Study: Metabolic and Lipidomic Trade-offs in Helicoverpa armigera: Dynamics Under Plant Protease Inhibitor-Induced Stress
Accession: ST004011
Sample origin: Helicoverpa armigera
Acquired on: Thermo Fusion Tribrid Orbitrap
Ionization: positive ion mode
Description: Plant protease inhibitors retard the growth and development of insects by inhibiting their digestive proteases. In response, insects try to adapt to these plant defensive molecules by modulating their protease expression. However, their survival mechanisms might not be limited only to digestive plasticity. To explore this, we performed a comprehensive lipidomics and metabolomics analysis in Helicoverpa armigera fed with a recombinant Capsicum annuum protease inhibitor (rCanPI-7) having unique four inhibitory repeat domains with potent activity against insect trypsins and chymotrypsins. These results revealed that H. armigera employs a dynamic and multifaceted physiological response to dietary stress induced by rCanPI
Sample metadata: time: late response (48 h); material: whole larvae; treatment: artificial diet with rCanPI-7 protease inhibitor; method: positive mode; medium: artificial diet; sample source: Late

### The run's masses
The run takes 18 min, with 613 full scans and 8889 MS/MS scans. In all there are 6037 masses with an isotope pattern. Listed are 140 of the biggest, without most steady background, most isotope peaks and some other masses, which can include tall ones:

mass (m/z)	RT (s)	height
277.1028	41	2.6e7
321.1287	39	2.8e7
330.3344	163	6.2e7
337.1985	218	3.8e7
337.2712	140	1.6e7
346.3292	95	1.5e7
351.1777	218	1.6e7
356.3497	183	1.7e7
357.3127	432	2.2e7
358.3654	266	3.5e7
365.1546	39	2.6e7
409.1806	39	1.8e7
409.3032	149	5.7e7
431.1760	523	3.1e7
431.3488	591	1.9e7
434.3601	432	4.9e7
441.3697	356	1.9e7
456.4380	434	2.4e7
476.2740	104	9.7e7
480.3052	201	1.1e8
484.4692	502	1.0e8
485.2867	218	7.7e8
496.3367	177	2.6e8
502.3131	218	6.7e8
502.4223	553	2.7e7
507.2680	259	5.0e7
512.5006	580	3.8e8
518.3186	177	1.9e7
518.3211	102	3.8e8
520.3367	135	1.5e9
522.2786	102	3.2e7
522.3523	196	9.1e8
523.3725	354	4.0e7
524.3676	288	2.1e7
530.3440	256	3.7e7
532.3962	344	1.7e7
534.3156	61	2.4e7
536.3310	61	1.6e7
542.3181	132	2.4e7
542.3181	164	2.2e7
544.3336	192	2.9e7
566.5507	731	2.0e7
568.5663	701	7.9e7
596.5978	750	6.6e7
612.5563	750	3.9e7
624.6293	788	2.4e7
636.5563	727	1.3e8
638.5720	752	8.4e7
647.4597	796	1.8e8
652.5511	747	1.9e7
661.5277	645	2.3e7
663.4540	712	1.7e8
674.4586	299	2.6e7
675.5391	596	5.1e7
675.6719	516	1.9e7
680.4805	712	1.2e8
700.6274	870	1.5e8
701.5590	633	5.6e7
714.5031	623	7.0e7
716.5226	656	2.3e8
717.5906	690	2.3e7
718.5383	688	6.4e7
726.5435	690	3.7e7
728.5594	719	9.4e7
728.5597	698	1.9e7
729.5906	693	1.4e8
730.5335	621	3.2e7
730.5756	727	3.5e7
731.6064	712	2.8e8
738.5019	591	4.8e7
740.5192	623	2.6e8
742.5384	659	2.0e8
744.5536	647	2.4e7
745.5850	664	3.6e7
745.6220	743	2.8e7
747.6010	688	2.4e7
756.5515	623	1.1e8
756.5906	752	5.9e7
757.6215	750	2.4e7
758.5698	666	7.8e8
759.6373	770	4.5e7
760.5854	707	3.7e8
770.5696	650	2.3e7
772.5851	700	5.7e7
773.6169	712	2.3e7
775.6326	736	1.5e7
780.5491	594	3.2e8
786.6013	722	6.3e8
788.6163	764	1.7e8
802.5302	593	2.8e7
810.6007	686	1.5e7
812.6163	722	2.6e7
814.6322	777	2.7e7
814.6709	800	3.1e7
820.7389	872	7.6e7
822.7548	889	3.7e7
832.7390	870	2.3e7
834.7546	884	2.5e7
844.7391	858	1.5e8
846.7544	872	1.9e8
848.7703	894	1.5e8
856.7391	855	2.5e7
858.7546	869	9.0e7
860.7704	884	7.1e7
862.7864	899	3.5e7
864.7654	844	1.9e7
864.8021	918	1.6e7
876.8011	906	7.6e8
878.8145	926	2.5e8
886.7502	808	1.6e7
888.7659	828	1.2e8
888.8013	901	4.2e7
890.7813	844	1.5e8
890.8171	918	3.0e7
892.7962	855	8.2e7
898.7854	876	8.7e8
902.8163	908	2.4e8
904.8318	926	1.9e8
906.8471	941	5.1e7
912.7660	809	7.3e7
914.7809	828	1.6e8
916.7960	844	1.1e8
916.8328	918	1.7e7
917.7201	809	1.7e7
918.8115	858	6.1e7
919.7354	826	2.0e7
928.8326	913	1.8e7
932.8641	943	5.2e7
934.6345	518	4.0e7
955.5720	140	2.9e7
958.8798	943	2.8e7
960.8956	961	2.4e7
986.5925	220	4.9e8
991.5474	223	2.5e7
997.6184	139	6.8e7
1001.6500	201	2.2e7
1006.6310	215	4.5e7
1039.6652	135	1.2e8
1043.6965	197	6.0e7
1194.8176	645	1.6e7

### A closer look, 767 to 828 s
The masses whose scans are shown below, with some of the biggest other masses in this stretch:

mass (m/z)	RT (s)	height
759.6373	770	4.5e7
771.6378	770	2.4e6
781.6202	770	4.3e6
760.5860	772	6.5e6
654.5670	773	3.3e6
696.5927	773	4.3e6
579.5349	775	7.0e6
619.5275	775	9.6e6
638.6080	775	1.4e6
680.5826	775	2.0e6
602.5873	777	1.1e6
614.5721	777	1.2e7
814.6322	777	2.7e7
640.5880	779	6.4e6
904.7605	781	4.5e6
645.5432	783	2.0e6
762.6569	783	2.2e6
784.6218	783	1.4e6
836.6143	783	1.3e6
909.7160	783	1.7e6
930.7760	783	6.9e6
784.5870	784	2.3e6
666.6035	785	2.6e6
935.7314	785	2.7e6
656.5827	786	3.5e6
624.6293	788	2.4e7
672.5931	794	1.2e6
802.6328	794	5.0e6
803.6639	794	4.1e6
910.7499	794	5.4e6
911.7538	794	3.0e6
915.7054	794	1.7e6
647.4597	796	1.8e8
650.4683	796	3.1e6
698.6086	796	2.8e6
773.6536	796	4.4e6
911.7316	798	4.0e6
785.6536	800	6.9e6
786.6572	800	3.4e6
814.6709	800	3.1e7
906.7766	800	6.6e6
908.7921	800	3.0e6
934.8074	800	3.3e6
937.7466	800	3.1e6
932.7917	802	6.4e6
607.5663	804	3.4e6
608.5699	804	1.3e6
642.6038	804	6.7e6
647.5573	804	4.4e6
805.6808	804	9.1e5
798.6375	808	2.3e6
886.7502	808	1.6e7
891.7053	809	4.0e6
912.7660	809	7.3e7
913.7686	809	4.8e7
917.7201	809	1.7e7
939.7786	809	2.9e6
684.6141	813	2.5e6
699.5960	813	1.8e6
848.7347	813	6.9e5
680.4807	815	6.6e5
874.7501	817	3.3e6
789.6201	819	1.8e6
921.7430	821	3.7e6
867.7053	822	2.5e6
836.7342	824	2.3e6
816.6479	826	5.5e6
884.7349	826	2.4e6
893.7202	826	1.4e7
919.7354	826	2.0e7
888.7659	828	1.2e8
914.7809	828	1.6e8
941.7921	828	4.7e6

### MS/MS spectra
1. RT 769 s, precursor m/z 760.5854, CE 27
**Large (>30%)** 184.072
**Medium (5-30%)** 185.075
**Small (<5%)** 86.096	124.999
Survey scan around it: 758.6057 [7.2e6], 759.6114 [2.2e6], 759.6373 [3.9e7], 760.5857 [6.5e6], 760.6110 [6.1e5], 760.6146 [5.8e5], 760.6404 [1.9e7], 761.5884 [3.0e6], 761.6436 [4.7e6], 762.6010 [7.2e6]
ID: Likely formula C42H82NO8P ([M+H]+, ion C42H83NO8P+).
Peaks: 184.072: C5H15NO4P+

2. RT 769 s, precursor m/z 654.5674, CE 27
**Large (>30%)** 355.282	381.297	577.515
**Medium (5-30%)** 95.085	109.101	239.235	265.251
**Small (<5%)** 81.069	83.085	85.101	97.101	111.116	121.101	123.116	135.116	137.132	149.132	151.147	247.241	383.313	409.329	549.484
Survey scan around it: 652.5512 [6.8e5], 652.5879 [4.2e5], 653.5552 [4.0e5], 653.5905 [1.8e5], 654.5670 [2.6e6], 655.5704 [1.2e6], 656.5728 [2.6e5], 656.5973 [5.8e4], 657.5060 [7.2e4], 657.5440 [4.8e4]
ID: Likely formula C39H72O6 ([M+NH4]+, ion C39H76NO6+). Class: Glycerolipids.
Peaks: 577.515: C37H69O4+ (loss of C2H7NO2); 381.297: C23H41O4+; 355.282: C21H39O4+; 265.251: C18H33O+; 239.235: C16H31O+; 123.116: C9H15+; 109.101: C8H13+; 97.101: C7H13+; 95.085: C7H11+; 83.085: C6H11+; 81.069: C6H9+

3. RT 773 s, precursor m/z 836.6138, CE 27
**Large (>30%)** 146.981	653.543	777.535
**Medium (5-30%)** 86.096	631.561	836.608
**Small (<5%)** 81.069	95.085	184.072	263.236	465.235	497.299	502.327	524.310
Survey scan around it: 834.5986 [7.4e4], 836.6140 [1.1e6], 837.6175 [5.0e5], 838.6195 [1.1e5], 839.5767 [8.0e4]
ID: Likely the lipid PC 38:2 (C46H88NO8P, [M+Na]+). This ion alone may not settle the call.
Peaks: 836.608: C46H88NNaO8P+ precursor; 777.535: C43H79NaO8P+ (loss of C3H9N); 146.981: C2H5NaO4P+; 86.096: C5H12N+

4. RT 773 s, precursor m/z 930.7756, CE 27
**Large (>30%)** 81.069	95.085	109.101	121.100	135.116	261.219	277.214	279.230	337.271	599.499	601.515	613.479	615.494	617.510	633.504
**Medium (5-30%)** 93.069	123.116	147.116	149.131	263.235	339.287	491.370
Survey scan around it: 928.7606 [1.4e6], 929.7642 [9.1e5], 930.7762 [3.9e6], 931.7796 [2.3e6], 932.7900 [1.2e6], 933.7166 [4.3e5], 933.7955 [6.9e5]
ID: Best ion formula, uncertain: C57H104NO8+.
Peaks: 633.504: C39H69O6+; 617.510: C39H69O5+; 615.494: C39H67O5+; 613.479: C39H65O5+; 601.515: C39H69O4+; 599.499: C39H67O4+; 491.370: C30H51O5+; 339.287: C21H39O3+; 337.271: C21H37O3+; 279.230: C18H31O2+; 277.214: C18H29O2+; 263.235: C18H31O+; 261.219: C18H29O+; 149.131: C11H17+; 147.116: C11H15+; 135.116: C10H15+; 123.116: C9H15+; 121.100: C9H13+; 109.101: C8H13+; 95.085: C7H11+; 93.069: C7H9+; 81.069: C6H9+

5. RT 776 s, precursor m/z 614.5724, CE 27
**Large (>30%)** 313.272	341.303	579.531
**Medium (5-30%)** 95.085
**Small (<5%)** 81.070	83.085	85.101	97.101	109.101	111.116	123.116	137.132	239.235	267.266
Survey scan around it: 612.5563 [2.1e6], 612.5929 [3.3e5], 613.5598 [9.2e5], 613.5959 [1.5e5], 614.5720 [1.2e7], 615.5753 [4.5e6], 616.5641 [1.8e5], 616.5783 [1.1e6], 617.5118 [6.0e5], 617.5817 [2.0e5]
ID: The fragments point to diacylglycerol: DG 16:0_18:0, C37H72O5, [M+NH4]+.
Peaks: 579.531: C37H71O4+ (loss of H2O + NH3); 341.303: C21H41O3+; 313.272: C19H37O3+; 239.235: C16H31O+; 95.085: C7H11+

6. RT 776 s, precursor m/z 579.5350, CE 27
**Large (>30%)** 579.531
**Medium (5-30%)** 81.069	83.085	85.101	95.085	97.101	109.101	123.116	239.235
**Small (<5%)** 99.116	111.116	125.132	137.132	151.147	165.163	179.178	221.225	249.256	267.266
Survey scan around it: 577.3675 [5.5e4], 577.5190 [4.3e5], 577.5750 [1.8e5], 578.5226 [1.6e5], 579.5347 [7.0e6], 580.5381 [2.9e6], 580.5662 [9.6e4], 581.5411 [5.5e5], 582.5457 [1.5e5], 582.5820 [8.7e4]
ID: Comes out with scan 5, and the two masses fit one molecule, C37H72O5, as [M+NH4]+ there and [M+H-H2O]+ here. So this ion is probably C37H71O4+.
Peaks: 579.531: C37H71O4+ precursor; 267.266: C18H35O+; 249.256: C18H33+; 239.235: C16H31O+; 221.225: C16H29+; 165.163: C12H21+; 151.147: C11H19+; 137.132: C10H17+; 125.132: C9H17+; 123.116: C9H15+; 111.116: C8H15+; 109.101: C8H13+; 99.116: C7H15+; 97.101: C7H13+; 95.085: C7H11+; 85.101: C6H13+; 83.085: C6H11+; 81.069: C6H9+

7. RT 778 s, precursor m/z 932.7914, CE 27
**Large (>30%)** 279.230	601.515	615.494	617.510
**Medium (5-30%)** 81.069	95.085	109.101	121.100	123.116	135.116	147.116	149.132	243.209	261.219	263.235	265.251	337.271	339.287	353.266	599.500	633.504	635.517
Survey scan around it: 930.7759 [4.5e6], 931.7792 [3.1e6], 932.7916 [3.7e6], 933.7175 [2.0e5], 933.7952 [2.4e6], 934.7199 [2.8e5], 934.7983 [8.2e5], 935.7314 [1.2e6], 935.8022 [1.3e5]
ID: Best ion formula, uncertain: C57H106NO8+.
Peaks: 633.504: C39H69O6+; 617.510: C39H69O5+; 615.494: C39H67O5+; 601.515: C39H69O4+; 599.500: C39H67O4+; 353.266: C21H37O4+; 339.287: C21H39O3+; 337.271: C21H37O3+; 279.230: C18H31O2+; 265.251: C18H33O+; 263.235: C18H31O+; 261.219: C18H29O+; 243.209: C18H27+; 149.132: C11H17+; 147.116: C11H15+; 135.116: C10H15+; 123.116: C9H15+; 121.100: C9H13+; 109.101: C8H13+; 95.085: C7H11+; 81.069: C6H9+

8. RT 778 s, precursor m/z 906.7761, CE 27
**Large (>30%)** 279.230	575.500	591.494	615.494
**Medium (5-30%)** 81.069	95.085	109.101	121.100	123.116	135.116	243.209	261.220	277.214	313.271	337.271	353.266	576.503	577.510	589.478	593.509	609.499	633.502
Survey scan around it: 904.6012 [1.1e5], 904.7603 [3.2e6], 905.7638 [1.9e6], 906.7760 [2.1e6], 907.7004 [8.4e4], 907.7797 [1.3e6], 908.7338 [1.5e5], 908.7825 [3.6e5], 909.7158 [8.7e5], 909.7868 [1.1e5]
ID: Best ion formula, uncertain: C55H104NO8+.
Peaks: 633.502: C39H69O6+; 593.509: C37H69O5+; 591.494: C37H67O5+; 589.478: C37H65O5+; 575.500: C37H67O4+; 353.266: C21H37O4+; 337.271: C21H37O3+; 313.271: C19H37O3+; 279.230: C18H31O2+; 277.214: C18H29O2+; 261.220: C18H29O+; 243.209: C18H27+; 135.116: C10H15+; 123.116: C9H15+; 121.100: C9H13+; 109.101: C8H13+; 95.085: C7H11+; 81.069: C6H9+

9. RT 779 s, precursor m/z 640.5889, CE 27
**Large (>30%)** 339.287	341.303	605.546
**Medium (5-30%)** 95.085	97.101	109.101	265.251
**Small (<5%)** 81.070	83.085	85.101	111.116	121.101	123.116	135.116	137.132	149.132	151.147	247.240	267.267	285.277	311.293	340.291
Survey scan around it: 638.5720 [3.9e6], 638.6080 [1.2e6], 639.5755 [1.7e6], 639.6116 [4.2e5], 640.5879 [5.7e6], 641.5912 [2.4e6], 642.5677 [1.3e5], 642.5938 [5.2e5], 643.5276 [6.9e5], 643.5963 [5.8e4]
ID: The fragments point to diacylglycerol: DG 18:0_18:1, C39H74O5, [M+NH4]+.
Peaks: 605.546: C39H73O4+ (loss of H2O + NH3); 341.303: C21H41O3+; 339.287: C21H39O3+; 265.251: C18H33O+; 109.101: C8H13+; 97.101: C7H13+; 95.085: C7H11+; 81.070: C6H9+

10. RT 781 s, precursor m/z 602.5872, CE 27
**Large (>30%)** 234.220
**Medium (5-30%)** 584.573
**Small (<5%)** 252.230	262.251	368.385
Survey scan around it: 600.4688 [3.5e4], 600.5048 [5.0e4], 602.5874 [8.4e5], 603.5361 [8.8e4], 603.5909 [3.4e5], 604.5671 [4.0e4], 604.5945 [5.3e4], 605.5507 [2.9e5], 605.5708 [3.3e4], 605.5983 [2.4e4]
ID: Ion formula C40H76NO2+; adduct and structure open.
Peaks: 584.573: C40H74NO+ (loss of H2O); 234.220: C16H28N+

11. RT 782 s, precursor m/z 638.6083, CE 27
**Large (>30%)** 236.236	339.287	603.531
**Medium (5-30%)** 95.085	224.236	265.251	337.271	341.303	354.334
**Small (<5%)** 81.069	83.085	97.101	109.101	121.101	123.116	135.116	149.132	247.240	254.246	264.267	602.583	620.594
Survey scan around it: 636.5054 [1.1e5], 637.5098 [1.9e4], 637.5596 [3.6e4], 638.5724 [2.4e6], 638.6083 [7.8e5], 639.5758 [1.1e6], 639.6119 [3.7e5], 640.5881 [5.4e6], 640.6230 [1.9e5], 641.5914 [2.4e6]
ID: Ion formula C40H80NO4+; adduct and structure open.
Peaks: 602.583: C40H76NO2+ (loss of 2 H2O); 354.334: C22H44NO2+; 341.303: C21H41O3+; 339.287: C21H39O3+; 337.271: C21H37O3+; 265.251: C18H33O+; 236.236: C16H30N+; 224.236: C15H30N+; 109.101: C8H13+; 97.101: C7H13+; 95.085: C7H11+; 81.069: C6H9+

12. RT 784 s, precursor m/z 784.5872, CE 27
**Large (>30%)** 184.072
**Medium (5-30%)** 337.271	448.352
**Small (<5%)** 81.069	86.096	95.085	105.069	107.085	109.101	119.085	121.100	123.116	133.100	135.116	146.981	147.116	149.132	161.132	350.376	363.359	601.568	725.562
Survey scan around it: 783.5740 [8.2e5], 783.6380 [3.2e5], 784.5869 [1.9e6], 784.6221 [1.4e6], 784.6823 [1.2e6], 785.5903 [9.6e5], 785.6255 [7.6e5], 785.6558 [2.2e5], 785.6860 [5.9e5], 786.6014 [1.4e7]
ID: Likely the lipid PC 36:3 (C44H82NO8P, [M+H]+). The spectrum may be mixed.
Peaks: 448.352: C24H51NO4P+; 337.271: C21H37O3+; 184.072: C5H15NO4P+; 95.085: C7H11+

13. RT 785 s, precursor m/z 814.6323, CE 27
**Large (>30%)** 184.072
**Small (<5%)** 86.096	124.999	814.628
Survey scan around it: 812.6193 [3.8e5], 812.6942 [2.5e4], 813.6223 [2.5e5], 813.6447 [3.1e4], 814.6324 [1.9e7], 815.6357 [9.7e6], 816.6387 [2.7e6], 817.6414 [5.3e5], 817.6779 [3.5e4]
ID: Comes out with scan 3, and the two masses fit one molecule, C46H88NO8P, as [M+Na]+ there and [M+H]+ here. The ion is then C46H89NO8P+.
Peaks: 814.628: C46H89NO8P+ precursor; 184.072: C5H15NO4P+

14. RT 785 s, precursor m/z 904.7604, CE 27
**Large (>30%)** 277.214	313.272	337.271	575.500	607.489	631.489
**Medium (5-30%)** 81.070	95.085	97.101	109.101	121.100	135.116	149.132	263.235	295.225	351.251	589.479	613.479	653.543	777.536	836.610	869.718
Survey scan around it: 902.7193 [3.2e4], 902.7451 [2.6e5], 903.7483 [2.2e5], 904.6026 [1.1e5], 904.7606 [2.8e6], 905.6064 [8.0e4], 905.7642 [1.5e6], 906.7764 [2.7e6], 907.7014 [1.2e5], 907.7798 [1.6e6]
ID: Best ion formula, uncertain: C55H102NO8+.
Peaks: 869.718: C55H97O7+ (loss of H2O + NH3); 631.489: C39H67O6+; 607.489: C37H67O6+; 589.479: C37H65O5+; 575.500: C37H67O4+; 351.251: C21H35O4+; 337.271: C21H37O3+; 313.272: C19H37O3+; 295.225: C18H31O3+; 277.214: C18H29O2+; 263.235: C18H31O+; 149.132: C11H17+; 135.116: C10H15+; 121.100: C9H13+; 109.101: C8H13+; 97.101: C7H13+; 95.085: C7H11+; 81.070: C6H9+

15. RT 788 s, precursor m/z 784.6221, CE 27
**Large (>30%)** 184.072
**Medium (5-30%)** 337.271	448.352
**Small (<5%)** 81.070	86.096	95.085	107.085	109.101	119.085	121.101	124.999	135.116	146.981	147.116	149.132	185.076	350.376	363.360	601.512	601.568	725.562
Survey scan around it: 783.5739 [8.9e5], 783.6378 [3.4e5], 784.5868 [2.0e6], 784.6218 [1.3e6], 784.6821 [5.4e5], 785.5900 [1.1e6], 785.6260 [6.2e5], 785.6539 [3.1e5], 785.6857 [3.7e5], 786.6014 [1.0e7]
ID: Likely formula C45H86NO7P ([M+H]+, ion C45H87NO7P+). Class: Glycerophospholipids. The spectrum may be mixed.
Peaks: 448.352: C24H51NO4P+; 337.271: C21H37O3+; 184.072: C5H15NO4P+

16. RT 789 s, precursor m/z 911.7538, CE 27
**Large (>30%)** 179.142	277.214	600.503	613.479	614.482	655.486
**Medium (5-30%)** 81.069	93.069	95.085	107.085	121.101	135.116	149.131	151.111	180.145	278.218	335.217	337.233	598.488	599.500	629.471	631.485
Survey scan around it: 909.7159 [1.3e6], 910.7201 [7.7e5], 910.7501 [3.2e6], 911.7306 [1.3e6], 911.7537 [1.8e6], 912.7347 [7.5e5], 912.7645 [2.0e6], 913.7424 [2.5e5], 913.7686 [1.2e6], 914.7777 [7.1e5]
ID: Ion formula C57H100NO7+; adduct and structure open. The selected precursor is its M+1 isotope peak.

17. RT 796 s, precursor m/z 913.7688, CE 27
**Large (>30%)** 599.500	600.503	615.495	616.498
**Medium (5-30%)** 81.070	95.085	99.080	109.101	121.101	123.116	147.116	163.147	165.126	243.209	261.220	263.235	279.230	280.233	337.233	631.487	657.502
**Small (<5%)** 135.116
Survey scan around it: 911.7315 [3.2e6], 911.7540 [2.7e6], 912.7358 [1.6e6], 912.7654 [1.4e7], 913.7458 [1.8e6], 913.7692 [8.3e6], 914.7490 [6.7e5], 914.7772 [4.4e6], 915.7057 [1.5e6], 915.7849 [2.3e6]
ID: Best ion formula, uncertain: C57H102NO7+. The selected precursor is its M+1 isotope peak.

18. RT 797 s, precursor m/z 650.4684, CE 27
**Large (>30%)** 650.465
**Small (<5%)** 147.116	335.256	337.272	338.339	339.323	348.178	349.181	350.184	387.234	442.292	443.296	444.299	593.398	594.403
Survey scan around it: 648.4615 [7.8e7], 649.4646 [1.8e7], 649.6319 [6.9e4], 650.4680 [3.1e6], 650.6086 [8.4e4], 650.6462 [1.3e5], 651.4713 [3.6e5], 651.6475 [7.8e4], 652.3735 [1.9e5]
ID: Precursor loses C4H8 to 594.403. Low-mass fragments fit 147.116 C11H15+.

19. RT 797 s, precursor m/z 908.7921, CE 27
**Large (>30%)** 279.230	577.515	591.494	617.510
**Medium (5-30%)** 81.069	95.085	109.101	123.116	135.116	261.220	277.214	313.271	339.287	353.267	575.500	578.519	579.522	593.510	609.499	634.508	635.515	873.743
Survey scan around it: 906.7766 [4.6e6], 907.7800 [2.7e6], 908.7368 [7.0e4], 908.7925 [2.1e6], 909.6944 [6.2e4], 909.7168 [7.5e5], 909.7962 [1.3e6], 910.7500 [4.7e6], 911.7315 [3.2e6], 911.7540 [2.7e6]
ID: Best ion formula, uncertain: C55H106NO8+.
Peaks: 593.510: C37H69O5+; 591.494: C37H67O5+; 577.515: C37H69O4+; 575.500: C37H67O4+; 353.267: C21H37O4+; 339.287: C21H39O3+; 313.271: C19H37O3+; 279.230: C18H31O2+; 277.214: C18H29O2+; 261.220: C18H29O+; 135.116: C10H15+; 123.116: C9H15+; 109.101: C8H13+; 95.085: C7H11+; 81.069: C6H9+

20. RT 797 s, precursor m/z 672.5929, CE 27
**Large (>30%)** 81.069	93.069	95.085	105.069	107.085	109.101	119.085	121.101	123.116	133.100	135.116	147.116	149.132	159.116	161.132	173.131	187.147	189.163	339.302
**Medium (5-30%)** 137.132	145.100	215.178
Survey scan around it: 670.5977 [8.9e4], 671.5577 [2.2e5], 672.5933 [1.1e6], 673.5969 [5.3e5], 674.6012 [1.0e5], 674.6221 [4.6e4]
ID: Best ion formula, uncertain: C43H78NO4+.
Peaks: 339.302: C25H39+; 215.178: C16H23+; 189.163: C14H21+; 187.147: C14H19+; 173.131: C13H17+; 161.132: C12H17+; 159.116: C12H15+; 149.132: C11H17+; 147.116: C11H15+; 145.100: C11H13+; 137.132: C10H17+; 135.116: C10H15+; 133.100: C10H13+; 123.116: C9H15+; 121.101: C9H13+; 119.085: C9H11+; 109.101: C8H13+; 107.085: C8H11+; 105.069: C8H9+; 95.085: C7H11+; 93.069: C7H9+; 81.069: C6H9+

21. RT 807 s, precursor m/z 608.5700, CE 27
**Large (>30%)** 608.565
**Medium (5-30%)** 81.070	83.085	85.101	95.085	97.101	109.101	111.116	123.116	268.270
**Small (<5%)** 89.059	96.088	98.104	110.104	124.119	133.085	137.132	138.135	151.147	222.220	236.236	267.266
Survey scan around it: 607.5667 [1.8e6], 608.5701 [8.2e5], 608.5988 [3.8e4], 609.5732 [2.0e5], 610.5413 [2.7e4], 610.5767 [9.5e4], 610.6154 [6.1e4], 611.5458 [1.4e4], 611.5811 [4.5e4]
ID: Best ion formula, uncertain: C39H75O4+.

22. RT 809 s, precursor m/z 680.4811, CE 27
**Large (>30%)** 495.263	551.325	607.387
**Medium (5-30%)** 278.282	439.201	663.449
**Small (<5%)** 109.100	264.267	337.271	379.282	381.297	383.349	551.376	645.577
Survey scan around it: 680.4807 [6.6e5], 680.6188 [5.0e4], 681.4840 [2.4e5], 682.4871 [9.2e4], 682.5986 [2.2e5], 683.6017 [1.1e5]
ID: Likely Tris(2,4-di-tert-butylphenyl)phosphate, CC(C)(C)c1ccc(OP(=O)(Oc2ccc(C(C)(C)C)cc2C(C)(C)C)Oc2ccc(C(C)(C)C)cc2C(C)(C)C)c(C(C)(C)C)c1 or a close isomer (C42H63O4P, [M+NH4]+).
Candidates for C42H63O4P [M+NH4]+, with the chance of each: Tris(2,4-di-tert-butylphenyl)phosphate, CC(C)(C)c1ccc(OP(=O)(Oc2ccc(C(C)(C)C)cc2C(C)(C)C)Oc2ccc(C(C)(C)C)cc2C(C)(C)C)c(C(C)(C)C)c1 35%; tris(3,5-ditert-butylphenyl) phosphate, CC(C)(C)c1cc(OP(=O)(Oc2cc(C(C)(C)C)cc(C(C)(C)C)c2)Oc2cc(C(C)(C)C)cc(C(C)(C)C)c2)cc(C(C)(C)C)c1 4%; not listed 61%
Peaks: 663.449: C42H64O4P+ (loss of NH3); 607.387: C38H56O4P+ (loss of C4H11N); 551.325: C34H48O4P+; 495.263: C30H40O4P+; 439.201: C26H32O4P+; 278.282: C19H36N+

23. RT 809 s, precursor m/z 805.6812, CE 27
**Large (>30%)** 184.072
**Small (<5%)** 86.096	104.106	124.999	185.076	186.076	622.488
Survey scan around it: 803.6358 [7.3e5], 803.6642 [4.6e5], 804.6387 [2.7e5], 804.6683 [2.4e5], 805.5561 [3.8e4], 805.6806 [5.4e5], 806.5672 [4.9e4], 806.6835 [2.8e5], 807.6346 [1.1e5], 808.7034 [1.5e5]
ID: Best ion formula, uncertain: C45H94N2O7P+.
Peaks: 184.072: C5H15NO4P+

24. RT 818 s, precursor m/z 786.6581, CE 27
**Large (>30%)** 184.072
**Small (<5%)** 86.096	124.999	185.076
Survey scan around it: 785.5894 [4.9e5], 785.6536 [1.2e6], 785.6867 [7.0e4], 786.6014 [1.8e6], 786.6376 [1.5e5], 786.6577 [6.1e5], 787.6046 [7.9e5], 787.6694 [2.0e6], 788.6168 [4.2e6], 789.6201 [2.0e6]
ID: Likely the lipid SM 40:2;O2 (C45H89N2O6P, [M+H]+). The selected precursor is its M+1 isotope peak. The spectrum may be mixed.

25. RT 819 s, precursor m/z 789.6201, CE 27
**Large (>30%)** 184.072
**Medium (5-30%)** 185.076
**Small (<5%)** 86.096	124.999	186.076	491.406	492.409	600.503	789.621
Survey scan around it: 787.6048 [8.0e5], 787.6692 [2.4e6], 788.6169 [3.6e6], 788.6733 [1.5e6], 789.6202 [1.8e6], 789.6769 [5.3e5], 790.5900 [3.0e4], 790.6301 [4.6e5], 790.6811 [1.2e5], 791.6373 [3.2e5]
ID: Lipid PC 36:1 (C44H86NO8P, [M+H]+); chains and positions are not fixed. The selected precursor is its M+1 isotope peak.

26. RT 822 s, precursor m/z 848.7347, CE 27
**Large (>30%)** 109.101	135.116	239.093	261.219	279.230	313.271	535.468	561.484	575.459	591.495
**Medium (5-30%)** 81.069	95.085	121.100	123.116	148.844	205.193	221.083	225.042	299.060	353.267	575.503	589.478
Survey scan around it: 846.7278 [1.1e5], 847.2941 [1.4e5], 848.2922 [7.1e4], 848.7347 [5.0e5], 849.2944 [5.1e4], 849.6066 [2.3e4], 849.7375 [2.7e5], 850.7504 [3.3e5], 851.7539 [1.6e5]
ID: Best ion formula, uncertain: C52H98NO7+.
Peaks: 591.495: C37H67O5+; 589.478: C37H65O5+; 575.503: C37H67O4+; 561.484: C36H65O4+; 535.468: C34H63O4+; 353.267: C21H37O4+; 313.271: C19H37O3+; 279.230: C18H31O2+; 261.219: C18H29O+; 239.093: C15H13NO2+•; 221.083: C15H11NO+•; 205.193: C15H25+; 135.116: C10H15+; 123.116: C9H15+; 121.100: C9H13+; 109.101: C8H13+; 95.085: C7H11+; 81.069: C6H9+

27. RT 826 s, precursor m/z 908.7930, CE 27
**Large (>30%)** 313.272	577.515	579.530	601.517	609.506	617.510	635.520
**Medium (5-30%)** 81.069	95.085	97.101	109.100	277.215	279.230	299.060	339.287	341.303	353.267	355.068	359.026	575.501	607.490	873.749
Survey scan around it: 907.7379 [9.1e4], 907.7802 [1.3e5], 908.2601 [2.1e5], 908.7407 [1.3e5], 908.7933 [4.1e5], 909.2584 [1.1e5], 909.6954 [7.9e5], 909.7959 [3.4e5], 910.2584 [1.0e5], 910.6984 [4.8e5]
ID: Best ion formula, uncertain: C55H106NO8+. The spectrum may be mixed.
Peaks: 873.749: C55H101O7+ (loss of H2O + NH3); 635.520: C39H71O6+; 609.506: C37H69O6+; 607.490: C37H67O6+; 579.530: C37H71O4+; 577.515: C37H69O4+; 575.501: C37H67O4+; 353.267: C21H37O4+; 341.303: C21H41O3+; 339.287: C21H39O3+; 313.272: C19H37O3+; 279.230: C18H31O2+; 277.215: C18H29O2+; 109.100: C8H13+; 97.101: C7H13+; 95.085: C7H11+; 81.069: C6H9+

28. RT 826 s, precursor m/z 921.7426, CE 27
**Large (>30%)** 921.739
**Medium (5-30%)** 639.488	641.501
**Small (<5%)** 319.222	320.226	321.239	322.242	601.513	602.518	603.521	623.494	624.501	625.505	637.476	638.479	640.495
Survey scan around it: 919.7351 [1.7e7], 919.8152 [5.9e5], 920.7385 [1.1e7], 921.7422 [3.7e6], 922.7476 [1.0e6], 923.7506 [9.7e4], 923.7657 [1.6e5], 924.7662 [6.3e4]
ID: Best ion formula, uncertain: C57H100NaO7+. The selected precursor is its M+2 isotope peak.

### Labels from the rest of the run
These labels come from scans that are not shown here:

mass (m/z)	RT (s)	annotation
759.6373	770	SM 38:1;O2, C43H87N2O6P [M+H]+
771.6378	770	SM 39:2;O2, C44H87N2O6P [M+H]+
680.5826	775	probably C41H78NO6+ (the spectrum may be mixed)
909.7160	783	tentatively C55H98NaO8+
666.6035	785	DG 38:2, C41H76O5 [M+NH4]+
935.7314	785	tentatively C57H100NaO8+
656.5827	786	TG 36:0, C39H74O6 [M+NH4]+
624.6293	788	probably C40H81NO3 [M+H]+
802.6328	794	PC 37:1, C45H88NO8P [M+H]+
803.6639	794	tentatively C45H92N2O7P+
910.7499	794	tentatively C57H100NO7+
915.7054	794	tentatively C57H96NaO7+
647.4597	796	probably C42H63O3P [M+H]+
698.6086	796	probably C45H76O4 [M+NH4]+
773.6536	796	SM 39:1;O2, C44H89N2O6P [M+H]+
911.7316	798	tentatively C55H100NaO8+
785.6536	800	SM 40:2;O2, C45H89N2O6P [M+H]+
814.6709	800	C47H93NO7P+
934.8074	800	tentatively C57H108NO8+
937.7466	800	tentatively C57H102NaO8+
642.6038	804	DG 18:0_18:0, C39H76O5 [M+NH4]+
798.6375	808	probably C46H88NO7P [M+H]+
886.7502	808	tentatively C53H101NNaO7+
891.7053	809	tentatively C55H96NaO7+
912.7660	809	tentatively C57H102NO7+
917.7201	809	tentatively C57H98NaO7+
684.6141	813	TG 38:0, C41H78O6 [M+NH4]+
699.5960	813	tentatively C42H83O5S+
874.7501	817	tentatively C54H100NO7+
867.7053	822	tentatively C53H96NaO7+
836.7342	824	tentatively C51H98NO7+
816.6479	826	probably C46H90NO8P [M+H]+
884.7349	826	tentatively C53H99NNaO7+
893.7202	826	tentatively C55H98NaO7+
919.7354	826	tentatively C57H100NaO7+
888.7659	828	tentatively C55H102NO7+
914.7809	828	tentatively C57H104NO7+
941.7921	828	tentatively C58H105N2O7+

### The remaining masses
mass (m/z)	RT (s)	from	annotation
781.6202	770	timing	probably [M+Na]+ of the molecule that gives 759.6373 (SM 38:1;O2)
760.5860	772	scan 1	probably C42H82NO8P [M+H]+
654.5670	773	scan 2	probably C39H72O6 [M+NH4]+
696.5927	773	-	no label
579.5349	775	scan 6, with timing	probably [M+H-H2O]+ of the molecule that gives 614.5721 (DG 16:0_18:0)
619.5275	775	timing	probably [M+Na]+ of the molecule that gives 614.5721 (DG 16:0_18:0)
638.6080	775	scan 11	C40H80NO4+
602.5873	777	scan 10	C40H76NO2+
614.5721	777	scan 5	DG 16:0_18:0, C37H72O5 [M+NH4]+
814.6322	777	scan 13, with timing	probably [M+H]+ of the molecule that gives 836.6143 (likely PC 38:2)
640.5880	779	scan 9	DG 18:0_18:1, C39H74O5 [M+NH4]+
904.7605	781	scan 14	tentatively C55H102NO8+
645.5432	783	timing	probably [M+Na]+ of the molecule that gives 640.5880 (DG 18:0_18:1)
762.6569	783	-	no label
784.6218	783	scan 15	probably C45H86NO7P [M+H]+ (the spectrum may be mixed)
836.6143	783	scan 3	likely PC 38:2, C46H88NO8P [M+Na]+
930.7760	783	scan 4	tentatively C57H104NO8+
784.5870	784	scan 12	likely PC 36:3, C44H82NO8P [M+H]+ (the spectrum may be mixed)
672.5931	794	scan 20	tentatively C43H78NO4+
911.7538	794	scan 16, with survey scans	probably an isotope peak of 910.7499
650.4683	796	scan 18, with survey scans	probably an isotope peak of 647.4597
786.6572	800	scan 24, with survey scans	probably an isotope peak of 785.6536
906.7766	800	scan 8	tentatively C55H104NO8+
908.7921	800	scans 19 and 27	tentatively C55H106NO8+
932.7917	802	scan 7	tentatively C57H106NO8+
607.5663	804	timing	probably [M+H-H2O]+ of the molecule that gives 642.6038 (DG 18:0_18:0)
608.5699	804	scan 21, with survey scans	probably an isotope peak of 607.5663
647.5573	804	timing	probably [M+Na]+ of the molecule that gives 642.6038 (DG 18:0_18:0)
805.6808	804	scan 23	tentatively C45H94N2O7P+
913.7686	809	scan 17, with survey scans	probably an isotope peak of 912.7660
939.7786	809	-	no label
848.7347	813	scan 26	tentatively C52H98NO7+
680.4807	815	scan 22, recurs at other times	likely Tris(2,4-di-tert-butylphenyl)phosphate or an isomer, C42H63O4P [M+NH4]+, usually a lab contaminant (perhaps background, or a peak's tail)
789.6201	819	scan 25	perhaps an isotope peak of C44H87NO8P+
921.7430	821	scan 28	perhaps an isotope peak of C57H100NaO7+

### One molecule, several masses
- At 770 s, 2 masses probably come from one molecule, SM 38:1;O2 (C43H87N2O6P): 759.6373 [M+H]+ and 781.6202 [M+Na]+.
- At 777 s, 3 masses probably come from one molecule, DG 16:0_18:0 (C37H72O5): 614.5721 [M+NH4]+, 619.5275 [M+Na]+ and 579.5349 [M+H-H2O]+.
- At 779 s, 2 masses probably come from one molecule, DG 18:0_18:1 (C39H74O5): 640.5880 [M+NH4]+ and 645.5432 [M+Na]+.
- At 783 s, 2 masses probably come from one molecule, likely PC 38:2 (C46H88NO8P): 836.6143 [M+Na]+ and 814.6322 [M+H]+.
- At 804 s, 3 masses probably come from one molecule, DG 18:0_18:0 (C39H76O5): 642.6038 [M+NH4]+, 647.5573 [M+Na]+ and 607.5663 [M+H-H2O]+.